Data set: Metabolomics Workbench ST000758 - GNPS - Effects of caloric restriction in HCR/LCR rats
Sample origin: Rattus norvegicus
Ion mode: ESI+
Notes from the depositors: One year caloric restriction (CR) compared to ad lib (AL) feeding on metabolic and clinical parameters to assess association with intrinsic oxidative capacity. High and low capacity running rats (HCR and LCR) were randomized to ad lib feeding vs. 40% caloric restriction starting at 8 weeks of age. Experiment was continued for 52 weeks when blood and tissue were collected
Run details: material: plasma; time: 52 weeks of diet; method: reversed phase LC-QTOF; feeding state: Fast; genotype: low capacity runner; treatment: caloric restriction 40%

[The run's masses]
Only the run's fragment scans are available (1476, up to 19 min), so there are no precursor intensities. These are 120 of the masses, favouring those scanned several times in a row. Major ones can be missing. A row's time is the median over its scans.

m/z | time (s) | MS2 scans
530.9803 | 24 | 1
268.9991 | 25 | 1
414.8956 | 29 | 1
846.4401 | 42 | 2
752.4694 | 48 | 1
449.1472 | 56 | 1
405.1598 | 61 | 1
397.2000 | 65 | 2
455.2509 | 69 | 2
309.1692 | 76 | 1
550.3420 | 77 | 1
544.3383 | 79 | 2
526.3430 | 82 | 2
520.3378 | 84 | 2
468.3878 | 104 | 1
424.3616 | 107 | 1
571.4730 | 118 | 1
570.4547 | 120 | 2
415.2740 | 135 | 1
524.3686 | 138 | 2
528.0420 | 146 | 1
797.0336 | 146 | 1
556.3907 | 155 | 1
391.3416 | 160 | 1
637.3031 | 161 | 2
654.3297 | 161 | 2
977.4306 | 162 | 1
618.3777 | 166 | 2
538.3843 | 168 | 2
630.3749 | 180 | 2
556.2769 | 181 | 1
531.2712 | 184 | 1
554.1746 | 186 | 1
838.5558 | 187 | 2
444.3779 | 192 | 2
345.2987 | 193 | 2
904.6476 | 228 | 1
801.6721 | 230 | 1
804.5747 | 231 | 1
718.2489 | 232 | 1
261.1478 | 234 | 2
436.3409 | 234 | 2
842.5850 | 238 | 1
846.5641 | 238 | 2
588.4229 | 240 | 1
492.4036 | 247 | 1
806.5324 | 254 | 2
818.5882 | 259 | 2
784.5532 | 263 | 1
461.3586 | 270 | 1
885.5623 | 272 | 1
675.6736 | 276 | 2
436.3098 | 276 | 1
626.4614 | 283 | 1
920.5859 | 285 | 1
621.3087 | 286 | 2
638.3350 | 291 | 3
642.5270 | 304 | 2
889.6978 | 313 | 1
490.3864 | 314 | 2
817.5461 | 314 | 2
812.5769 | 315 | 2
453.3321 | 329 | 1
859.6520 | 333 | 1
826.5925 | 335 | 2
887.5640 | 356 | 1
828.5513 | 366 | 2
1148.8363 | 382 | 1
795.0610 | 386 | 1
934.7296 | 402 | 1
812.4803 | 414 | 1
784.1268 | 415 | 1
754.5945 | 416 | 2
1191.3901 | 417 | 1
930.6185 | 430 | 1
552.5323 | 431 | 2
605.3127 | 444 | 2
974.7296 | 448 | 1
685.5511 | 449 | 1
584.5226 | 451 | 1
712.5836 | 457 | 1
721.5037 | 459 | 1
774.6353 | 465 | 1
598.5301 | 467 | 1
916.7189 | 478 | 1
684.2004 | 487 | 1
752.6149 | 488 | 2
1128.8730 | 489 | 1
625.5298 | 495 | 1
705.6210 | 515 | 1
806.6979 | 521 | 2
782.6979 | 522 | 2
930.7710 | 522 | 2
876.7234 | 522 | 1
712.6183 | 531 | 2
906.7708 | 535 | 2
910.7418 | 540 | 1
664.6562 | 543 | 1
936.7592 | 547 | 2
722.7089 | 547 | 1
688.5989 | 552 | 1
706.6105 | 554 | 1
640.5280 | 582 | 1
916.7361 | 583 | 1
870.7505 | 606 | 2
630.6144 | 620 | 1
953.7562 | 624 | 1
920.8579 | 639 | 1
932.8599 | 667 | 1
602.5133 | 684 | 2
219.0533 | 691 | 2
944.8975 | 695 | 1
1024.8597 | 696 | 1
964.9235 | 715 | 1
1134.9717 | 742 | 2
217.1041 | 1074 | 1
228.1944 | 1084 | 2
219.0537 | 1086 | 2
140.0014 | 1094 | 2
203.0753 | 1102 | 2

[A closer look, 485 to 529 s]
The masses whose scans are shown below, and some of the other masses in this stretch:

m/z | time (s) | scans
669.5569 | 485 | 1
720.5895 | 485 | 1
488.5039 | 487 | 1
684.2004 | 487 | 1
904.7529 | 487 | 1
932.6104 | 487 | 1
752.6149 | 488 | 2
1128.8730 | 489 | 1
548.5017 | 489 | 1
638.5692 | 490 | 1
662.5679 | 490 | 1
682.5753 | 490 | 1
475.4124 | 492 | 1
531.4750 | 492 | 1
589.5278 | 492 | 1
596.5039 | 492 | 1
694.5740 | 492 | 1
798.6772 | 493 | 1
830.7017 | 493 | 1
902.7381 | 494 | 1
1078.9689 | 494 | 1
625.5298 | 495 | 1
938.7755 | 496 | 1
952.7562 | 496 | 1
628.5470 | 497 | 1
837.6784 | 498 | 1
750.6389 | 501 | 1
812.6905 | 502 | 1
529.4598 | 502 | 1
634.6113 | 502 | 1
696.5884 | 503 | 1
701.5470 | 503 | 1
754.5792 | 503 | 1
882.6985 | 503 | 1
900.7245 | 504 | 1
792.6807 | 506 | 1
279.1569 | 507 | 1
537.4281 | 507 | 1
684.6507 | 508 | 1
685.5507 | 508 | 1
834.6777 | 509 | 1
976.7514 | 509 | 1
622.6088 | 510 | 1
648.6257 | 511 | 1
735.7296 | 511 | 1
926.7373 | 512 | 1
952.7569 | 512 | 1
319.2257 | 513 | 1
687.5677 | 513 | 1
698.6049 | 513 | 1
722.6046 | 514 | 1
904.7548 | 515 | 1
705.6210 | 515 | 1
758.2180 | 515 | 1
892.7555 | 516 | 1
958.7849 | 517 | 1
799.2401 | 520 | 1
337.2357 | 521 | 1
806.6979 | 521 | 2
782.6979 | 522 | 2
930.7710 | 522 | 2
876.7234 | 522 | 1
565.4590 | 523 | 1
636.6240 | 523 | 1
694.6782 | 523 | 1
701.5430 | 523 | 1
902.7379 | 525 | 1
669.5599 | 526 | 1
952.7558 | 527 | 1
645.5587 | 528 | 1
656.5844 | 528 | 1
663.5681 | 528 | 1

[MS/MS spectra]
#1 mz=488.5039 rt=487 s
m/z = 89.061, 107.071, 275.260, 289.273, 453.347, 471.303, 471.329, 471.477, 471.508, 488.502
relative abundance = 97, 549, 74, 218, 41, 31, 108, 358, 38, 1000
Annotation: C30H66NO3+; most likely C30H62O3 as [M+NH4]+. No structure assigned.
Ranked candidates for C30H62O3 [M+NH4]+:
  1-[2-(2-tridecoxyethoxy)ethoxy]tridecane, CCCCCCCCCCCCCOCCOCCOCCCCCCCCCCCCC 0.22
  1-[2-(2-dodecoxyethoxy)ethoxy]tetradecane, CCCCCCCCCCCCCCOCCOCCOCCCCCCCCCCCC 0.09
  CCCCCCCCCCCCCCCCCCCCCCCCCCOCCOCCO (in silico) 0.04
  something else 0.65
Assigned peaks:
  488.502: precursor
  471.477: C30H63O3+ loss of NH3
  289.273: C17H37O3+
  107.071: C4H11O3+

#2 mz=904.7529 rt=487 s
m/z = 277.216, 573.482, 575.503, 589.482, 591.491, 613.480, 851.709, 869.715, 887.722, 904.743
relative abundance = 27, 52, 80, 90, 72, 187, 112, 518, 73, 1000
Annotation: Unassigned.

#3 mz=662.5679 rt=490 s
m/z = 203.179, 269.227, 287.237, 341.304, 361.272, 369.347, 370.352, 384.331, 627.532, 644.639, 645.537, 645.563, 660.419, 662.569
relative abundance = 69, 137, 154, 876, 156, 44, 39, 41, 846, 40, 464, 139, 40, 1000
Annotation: The ion is C41H76NO5+.
Assigned peaks:
  662.569: precursor
  627.532: C41H71O4+ loss of H2O + NH3
  361.272: C23H37O3+
  341.304: C21H41O3+
  287.237: C20H31O+
  269.227: C20H29+
  203.179: C15H23+

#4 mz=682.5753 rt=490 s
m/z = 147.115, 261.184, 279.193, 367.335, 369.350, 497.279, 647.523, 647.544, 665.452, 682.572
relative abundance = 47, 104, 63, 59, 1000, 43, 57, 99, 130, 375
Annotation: C44H76NO4+; most likely C44H72O4 as [M+NH4]+. No structure assigned.
Assigned peaks:
  682.572: precursor
  647.544: C44H71O3+ loss of H2O + NH3
  369.350: C27H45+
  367.335: C27H43+
  261.184: C17H25O2+

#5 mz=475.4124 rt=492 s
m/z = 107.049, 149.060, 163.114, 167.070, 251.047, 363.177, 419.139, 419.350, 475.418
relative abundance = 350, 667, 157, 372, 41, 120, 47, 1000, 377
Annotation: [M+H]+ of C31H54O3; a weak lead is octadecyl 3-(3-tert-butyl-4-hydroxyphenyl)propanoate, CCCCCCCCCCCCCCCCCCOC(=O)CCc1ccc(O)c(C(C)(C)C)c1 or something close to it.
Assigned peaks:
  475.418: precursor
  419.350: C27H47O3+ loss of C4H8
  167.070: C9H11O3+
  149.060: C9H9O2+
  107.049: C7H7O+

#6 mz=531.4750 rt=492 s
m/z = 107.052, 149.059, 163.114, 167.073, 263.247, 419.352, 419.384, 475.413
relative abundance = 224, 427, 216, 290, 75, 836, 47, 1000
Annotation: Likely Irganox 1076, CCCCCCCCCCCCCCCCCCOC(=O)CCc1cc(C(C)(C)C)c(O)c(C(C)(C)C)c1 or a close isomer (C35H62O3, [M+H]+).
Assigned peaks:
  475.413: C31H55O3+ loss of C4H8
  419.352: C27H47O3+
  149.059: C9H9O2+

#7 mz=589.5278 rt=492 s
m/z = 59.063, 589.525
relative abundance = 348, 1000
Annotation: The ion is C37H69N2O3+. Another ion of the same compound would help confirm this.

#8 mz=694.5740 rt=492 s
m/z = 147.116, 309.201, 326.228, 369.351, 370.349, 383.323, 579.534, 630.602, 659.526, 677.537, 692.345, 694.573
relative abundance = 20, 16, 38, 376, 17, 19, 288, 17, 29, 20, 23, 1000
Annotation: C45H76NO4+; most likely C45H72O4 as [M+NH4]+. No structure assigned. Class: Steroids and steroid derivatives.
Assigned peaks:
  694.573: precursor
  579.534: C37H71O4+
  370.349: C26H44N+
  369.351: C27H45+
  147.116: C11H15+

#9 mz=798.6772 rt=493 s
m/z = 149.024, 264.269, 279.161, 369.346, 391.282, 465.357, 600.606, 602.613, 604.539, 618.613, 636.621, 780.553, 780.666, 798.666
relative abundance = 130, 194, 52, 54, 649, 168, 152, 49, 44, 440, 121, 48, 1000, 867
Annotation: C47H92NO8+; most likely C47H91NO8 as [M+H]+. No structure assigned.
Assigned peaks:
  780.666: C47H90NO7+ loss of H2O
  636.621: C45H80O+•
  618.613: C45H78+•
  600.606: C41H78NO+
  391.282: C24H39O4+
  279.161: C16H23O4+
  264.269: C18H34N+
  149.024: C8H5O3+

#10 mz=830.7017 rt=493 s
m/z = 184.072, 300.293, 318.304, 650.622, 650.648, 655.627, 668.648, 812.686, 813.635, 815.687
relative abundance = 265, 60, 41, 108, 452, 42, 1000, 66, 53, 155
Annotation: Best ion formula, uncertain: C48H96NO9+.
Assigned peaks:
  668.648: C46H84O2+•
  655.627: C41H83O5+
  650.648: C42H84NO3+
  650.622: C45H80NO+

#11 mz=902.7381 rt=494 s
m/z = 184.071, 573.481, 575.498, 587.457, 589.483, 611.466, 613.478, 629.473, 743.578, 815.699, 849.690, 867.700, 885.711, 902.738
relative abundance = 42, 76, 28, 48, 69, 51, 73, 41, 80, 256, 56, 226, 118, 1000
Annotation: Best ion formula, uncertain: C55H100NO8+.
Assigned peaks:
  902.738: precursor
  885.711: C55H97O8+ loss of NH3
  867.700: C55H95O7+ loss of H2O + NH3
  849.690: C55H93O6+ loss of 2 H2O + NH3
  815.699: C51H93NO6+•
  743.578: C46H79O7+
  629.473: C39H65O6+
  613.478: C39H65O5+
  589.483: C37H65O5+
  587.457: C36H61NO5+•

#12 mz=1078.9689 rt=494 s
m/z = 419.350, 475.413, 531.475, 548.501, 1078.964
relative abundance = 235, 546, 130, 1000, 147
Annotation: Elutes with scan 6, and together they fit one molecule, C35H62O3, as [M+H]+ there and [2M+NH4]+ here. So this ion is probably C70H128NO6+.

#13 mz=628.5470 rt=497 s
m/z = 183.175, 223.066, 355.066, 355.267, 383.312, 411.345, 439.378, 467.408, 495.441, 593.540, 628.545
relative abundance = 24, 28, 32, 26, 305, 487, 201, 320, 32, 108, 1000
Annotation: The ion is C37H74NO6+. Class: Glycerolipids.
Assigned peaks:
  628.545: precursor
  495.441: C31H59O4+
  467.408: C29H55O4+
  439.378: C27H51O4+
  411.345: C25H47O4+
  383.312: C23H43O4+
  183.175: C12H23O+

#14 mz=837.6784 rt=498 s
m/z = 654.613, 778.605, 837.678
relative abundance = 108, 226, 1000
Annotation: Probably SM 42:1;O2, C47H95N2O6P, as [M+Na]+.
Assigned peaks:
  837.678: precursor
  778.605: C44H86NNaO6P+ loss of C3H9N

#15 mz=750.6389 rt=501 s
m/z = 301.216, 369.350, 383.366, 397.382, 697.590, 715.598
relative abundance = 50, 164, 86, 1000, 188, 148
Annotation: Candidate ion formulas, none certain: C49H84NO4+ 0.30.

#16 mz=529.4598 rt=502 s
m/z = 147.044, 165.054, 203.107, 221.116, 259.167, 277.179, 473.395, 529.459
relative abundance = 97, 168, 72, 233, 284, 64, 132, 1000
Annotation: [M+H]+ of C35H60O3; a weak lead is CCCCCCCCCCCCCCCCCCOC(=O)C=Cc1cc(C(C)(C)C)c(O)c(C(C)(C)C)c1 or something close to it.
Assigned peaks:
  529.459: precursor
  473.395: C31H53O3+ loss of C4H8
  277.179: C17H25O3+
  259.167: C17H23O2+
  221.116: C13H17O3+
  203.107: C13H15O2+
  165.054: C9H9O3+
  147.044: C9H7O2+

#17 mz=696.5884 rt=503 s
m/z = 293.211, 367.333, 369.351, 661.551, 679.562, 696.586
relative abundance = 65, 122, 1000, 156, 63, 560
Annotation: Neutral losses: H2O + NH3 to 661.551. Candidate ion formulas, none certain: C45H78NO4+ 0.78; C40H78N3O6+ 0.17. Top candidate: [M+NH4]+ of C45H74O4. Assuming C45H78NO4+: assigned product ions: 679.562 C45H75O4+, 661.551 C45H73O3+, 369.351 C27H45+, 367.333 C27H43+, 293.211 C18H29O3+. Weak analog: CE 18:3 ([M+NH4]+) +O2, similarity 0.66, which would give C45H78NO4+.

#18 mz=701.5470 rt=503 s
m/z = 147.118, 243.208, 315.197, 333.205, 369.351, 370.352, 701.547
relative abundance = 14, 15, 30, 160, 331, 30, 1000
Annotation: Probably CE 18:3;O2, C45H74O4, as [M+Na]+. Another ion of the same compound would help confirm this.
Assigned peaks:
  701.547: precursor
  315.197: C20H27O3+
  147.118: C11H15+

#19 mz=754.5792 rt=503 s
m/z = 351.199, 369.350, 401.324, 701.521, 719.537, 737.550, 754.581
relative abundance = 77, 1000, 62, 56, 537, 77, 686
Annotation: Level 4: C43H79NO9 | [M+H]+.
Assigned peaks:
  754.581: precursor
  737.550: C43H77O9+ loss of NH3
  401.324: C23H45O5+
  369.350: C27H45+
  351.199: C16H31O8+

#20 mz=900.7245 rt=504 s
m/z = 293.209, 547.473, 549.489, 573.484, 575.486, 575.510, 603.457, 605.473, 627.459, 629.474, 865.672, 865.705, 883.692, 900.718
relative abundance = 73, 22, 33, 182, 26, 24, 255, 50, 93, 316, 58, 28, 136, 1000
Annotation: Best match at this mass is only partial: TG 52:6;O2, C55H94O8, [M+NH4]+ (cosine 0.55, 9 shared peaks). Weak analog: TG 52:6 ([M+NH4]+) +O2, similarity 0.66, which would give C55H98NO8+.

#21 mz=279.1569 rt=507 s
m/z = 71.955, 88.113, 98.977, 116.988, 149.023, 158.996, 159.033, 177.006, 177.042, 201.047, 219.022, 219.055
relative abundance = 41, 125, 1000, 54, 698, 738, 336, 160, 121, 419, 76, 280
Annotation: Likely calcium adduct ion: CaC10H27N2O4+.

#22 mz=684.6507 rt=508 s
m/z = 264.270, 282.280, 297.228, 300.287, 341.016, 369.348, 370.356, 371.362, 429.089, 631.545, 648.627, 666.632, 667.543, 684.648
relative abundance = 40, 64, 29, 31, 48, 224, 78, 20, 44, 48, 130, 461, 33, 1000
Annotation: The ion is C42H86NO5+. A better scan would help confirm this.

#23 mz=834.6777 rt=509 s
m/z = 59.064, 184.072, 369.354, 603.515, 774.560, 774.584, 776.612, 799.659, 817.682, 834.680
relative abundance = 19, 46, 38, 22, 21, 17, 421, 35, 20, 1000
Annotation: Lipid HexCer 42:1;O2 (C48H93NO8, [M+Na]+); chains and positions are not fixed. Another ion of the same compound would help confirm this.
Assigned peaks:
  834.680: precursor
  603.515: C35H71O7+
  369.354: C27H45+

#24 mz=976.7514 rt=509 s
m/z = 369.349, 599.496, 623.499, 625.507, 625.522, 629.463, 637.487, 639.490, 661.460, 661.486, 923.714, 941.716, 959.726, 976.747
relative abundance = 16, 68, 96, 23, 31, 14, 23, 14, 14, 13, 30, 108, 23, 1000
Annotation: Neutral losses: NH3 to 959.726, H2O + NH3 to 941.716.

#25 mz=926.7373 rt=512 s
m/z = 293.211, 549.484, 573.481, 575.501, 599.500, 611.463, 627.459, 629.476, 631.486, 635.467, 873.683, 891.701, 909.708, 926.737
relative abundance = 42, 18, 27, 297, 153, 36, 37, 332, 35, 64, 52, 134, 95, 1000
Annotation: The ion is C55H101NNaO8+. Another ion of the same compound would help confirm this.
Assigned peaks:
  926.737: precursor
  909.708: C55H98NaO8+ loss of NH3
  631.486: C37H68NaO6+
  627.459: C37H64NaO6+
  611.463: C37H64NaO5+
  573.481: C35H66NaO4+

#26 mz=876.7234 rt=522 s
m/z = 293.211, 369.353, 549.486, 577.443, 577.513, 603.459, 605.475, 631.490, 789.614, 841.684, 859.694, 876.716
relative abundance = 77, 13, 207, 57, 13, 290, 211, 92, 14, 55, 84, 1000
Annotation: Level 4: C53H98NO8+.
Assigned peaks:
  631.490: C39H67O6+
  605.475: C37H65O6+
  603.459: C37H63O6+
  577.443: C35H61O6+
  549.486: C35H65O4+
  369.353: C27H45+
  293.211: C18H29O3+

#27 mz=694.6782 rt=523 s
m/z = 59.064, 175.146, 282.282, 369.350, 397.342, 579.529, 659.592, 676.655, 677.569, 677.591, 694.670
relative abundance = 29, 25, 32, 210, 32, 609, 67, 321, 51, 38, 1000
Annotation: Reads as inorganic or metal-containing ion. A better scan would help confirm this.

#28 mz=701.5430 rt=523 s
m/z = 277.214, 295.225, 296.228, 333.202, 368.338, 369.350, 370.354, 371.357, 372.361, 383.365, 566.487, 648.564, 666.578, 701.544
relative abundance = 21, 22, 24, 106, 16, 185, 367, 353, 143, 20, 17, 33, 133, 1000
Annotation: Best ion formula, uncertain: C47H73O4+. A better scan would help confirm this.

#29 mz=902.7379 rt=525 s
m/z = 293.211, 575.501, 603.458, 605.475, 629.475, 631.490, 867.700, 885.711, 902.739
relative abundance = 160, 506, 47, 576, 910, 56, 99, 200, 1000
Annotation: Best ion formula, uncertain: C55H100NO8+.
Assigned peaks:
  902.739: precursor
  885.711: C55H97O8+ loss of NH3
  631.490: C39H67O6+
  629.475: C39H65O6+
  605.475: C37H65O6+
  603.458: C37H63O6+
  575.501: C37H67O4+
  293.211: C18H29O3+

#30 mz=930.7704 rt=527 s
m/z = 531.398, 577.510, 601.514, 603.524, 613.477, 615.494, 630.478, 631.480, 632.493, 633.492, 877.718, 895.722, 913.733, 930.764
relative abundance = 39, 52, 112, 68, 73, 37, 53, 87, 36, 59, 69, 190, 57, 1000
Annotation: Not annotated.

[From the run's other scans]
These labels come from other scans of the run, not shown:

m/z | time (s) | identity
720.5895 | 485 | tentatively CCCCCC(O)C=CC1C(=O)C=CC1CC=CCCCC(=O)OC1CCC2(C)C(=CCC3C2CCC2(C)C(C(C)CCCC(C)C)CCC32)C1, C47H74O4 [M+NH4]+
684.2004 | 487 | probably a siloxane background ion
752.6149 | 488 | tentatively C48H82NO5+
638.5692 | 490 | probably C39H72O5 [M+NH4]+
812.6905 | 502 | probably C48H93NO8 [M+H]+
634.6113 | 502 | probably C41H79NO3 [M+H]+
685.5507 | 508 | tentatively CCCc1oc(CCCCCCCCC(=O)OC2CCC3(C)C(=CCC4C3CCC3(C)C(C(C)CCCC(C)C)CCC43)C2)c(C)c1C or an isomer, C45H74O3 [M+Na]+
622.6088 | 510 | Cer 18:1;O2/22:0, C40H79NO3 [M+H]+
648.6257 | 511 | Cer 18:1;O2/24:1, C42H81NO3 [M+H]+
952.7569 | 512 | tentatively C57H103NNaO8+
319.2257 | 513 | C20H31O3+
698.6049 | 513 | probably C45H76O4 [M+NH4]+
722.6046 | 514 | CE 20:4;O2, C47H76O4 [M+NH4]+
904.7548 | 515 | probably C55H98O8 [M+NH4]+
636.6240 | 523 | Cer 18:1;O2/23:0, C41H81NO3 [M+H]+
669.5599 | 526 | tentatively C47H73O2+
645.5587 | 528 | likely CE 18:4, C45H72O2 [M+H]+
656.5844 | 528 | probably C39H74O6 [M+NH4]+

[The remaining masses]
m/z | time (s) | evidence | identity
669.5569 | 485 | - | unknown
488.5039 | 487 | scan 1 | probably C30H62O3 [M+NH4]+
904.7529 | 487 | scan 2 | unknown
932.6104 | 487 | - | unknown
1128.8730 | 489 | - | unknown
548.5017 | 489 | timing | probably [M+NH4]+ of the molecule that gives 531.4750 (likely Irganox 1076 or an isomer), usually a lab contaminant
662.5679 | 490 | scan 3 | C41H76NO5+
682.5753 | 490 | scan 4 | probably C44H72O4 [M+NH4]+
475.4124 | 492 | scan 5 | tentatively octadecyl 3-(3-tert-butyl-4-hydroxyphenyl)propanoate or an isomer, C31H54O3 [M+H]+, usually a lab contaminant
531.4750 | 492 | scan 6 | likely Irganox 1076 or an isomer, C35H62O3 [M+H]+, usually a lab contaminant
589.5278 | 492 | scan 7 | probably C37H69N2O3+
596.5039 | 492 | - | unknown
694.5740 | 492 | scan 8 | probably C45H72O4 [M+NH4]+
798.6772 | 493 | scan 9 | probably C47H91NO8 [M+H]+
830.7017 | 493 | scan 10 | tentatively C48H96NO9+
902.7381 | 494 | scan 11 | tentatively C55H100NO8+
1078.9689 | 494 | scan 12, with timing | probably [2M+NH4]+ of the molecule that gives 531.4750 (likely Irganox 1076 or an isomer), usually a lab contaminant
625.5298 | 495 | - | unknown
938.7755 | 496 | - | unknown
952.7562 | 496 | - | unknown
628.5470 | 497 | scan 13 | C37H74NO6+
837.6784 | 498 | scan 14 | likely SM 42:1;O2, C47H95N2O6P [M+Na]+
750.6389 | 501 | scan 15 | unknown
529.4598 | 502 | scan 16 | tentatively CCCCCCCCCCCCCCCCCCOC(=O)C=Cc1cc(C(C)(C)C)c(O)c(C(C)(C)C)c1 or an isomer, C35H60O3 [M+H]+, usually a lab contaminant
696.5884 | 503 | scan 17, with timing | probably [M+NH4]+ of the molecule that gives 701.5470 (likely CE 18:3;O2)
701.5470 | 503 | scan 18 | likely CE 18:3;O2, C45H74O4 [M+Na]+
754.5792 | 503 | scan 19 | probably C43H79NO9 [M+H]+
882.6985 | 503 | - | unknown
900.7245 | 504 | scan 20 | unknown
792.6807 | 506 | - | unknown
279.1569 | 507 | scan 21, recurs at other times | probably a calcium adduct ion (perhaps background, or a peak's tail)
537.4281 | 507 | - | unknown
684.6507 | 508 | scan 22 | probably C42H86NO5+
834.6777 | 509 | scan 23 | likely HexCer 42:1;O2, C48H93NO8 [M+Na]+
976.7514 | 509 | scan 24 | unknown
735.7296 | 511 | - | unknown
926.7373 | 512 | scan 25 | probably C55H101NNaO8+
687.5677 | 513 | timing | probably [M+H-H2O]+ of the molecule that gives 722.6046 (CE 20:4;O2)
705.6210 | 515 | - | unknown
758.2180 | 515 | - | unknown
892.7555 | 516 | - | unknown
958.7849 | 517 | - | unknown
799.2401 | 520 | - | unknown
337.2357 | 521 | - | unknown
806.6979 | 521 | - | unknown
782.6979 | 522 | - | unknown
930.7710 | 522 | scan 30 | unknown
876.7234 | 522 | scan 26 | C53H98NO8+
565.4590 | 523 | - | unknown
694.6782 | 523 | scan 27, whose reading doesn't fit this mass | unknown
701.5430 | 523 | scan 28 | tentatively C47H73O4+
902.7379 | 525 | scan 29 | tentatively C55H100NO8+
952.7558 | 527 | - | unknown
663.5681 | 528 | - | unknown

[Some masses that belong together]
- At 492 s, 3 masses probably come from one molecule, likely Irganox 1076 or an isomer (C35H62O3), usually a lab contaminant: 531.4750 [M+H]+, 548.5017 [M+NH4]+ and 1078.9689 [2M+NH4]+.
- At 503 s, 2 masses probably come from one molecule, likely CE 18:3;O2 (C45H74O4): 701.5470 [M+Na]+ and 696.5884 [M+NH4]+.
- At 514 s, 2 masses probably come from one molecule, CE 20:4;O2 (C47H76O4): 722.6046 [M+NH4]+ and 687.5677 [M+H-H2O]+.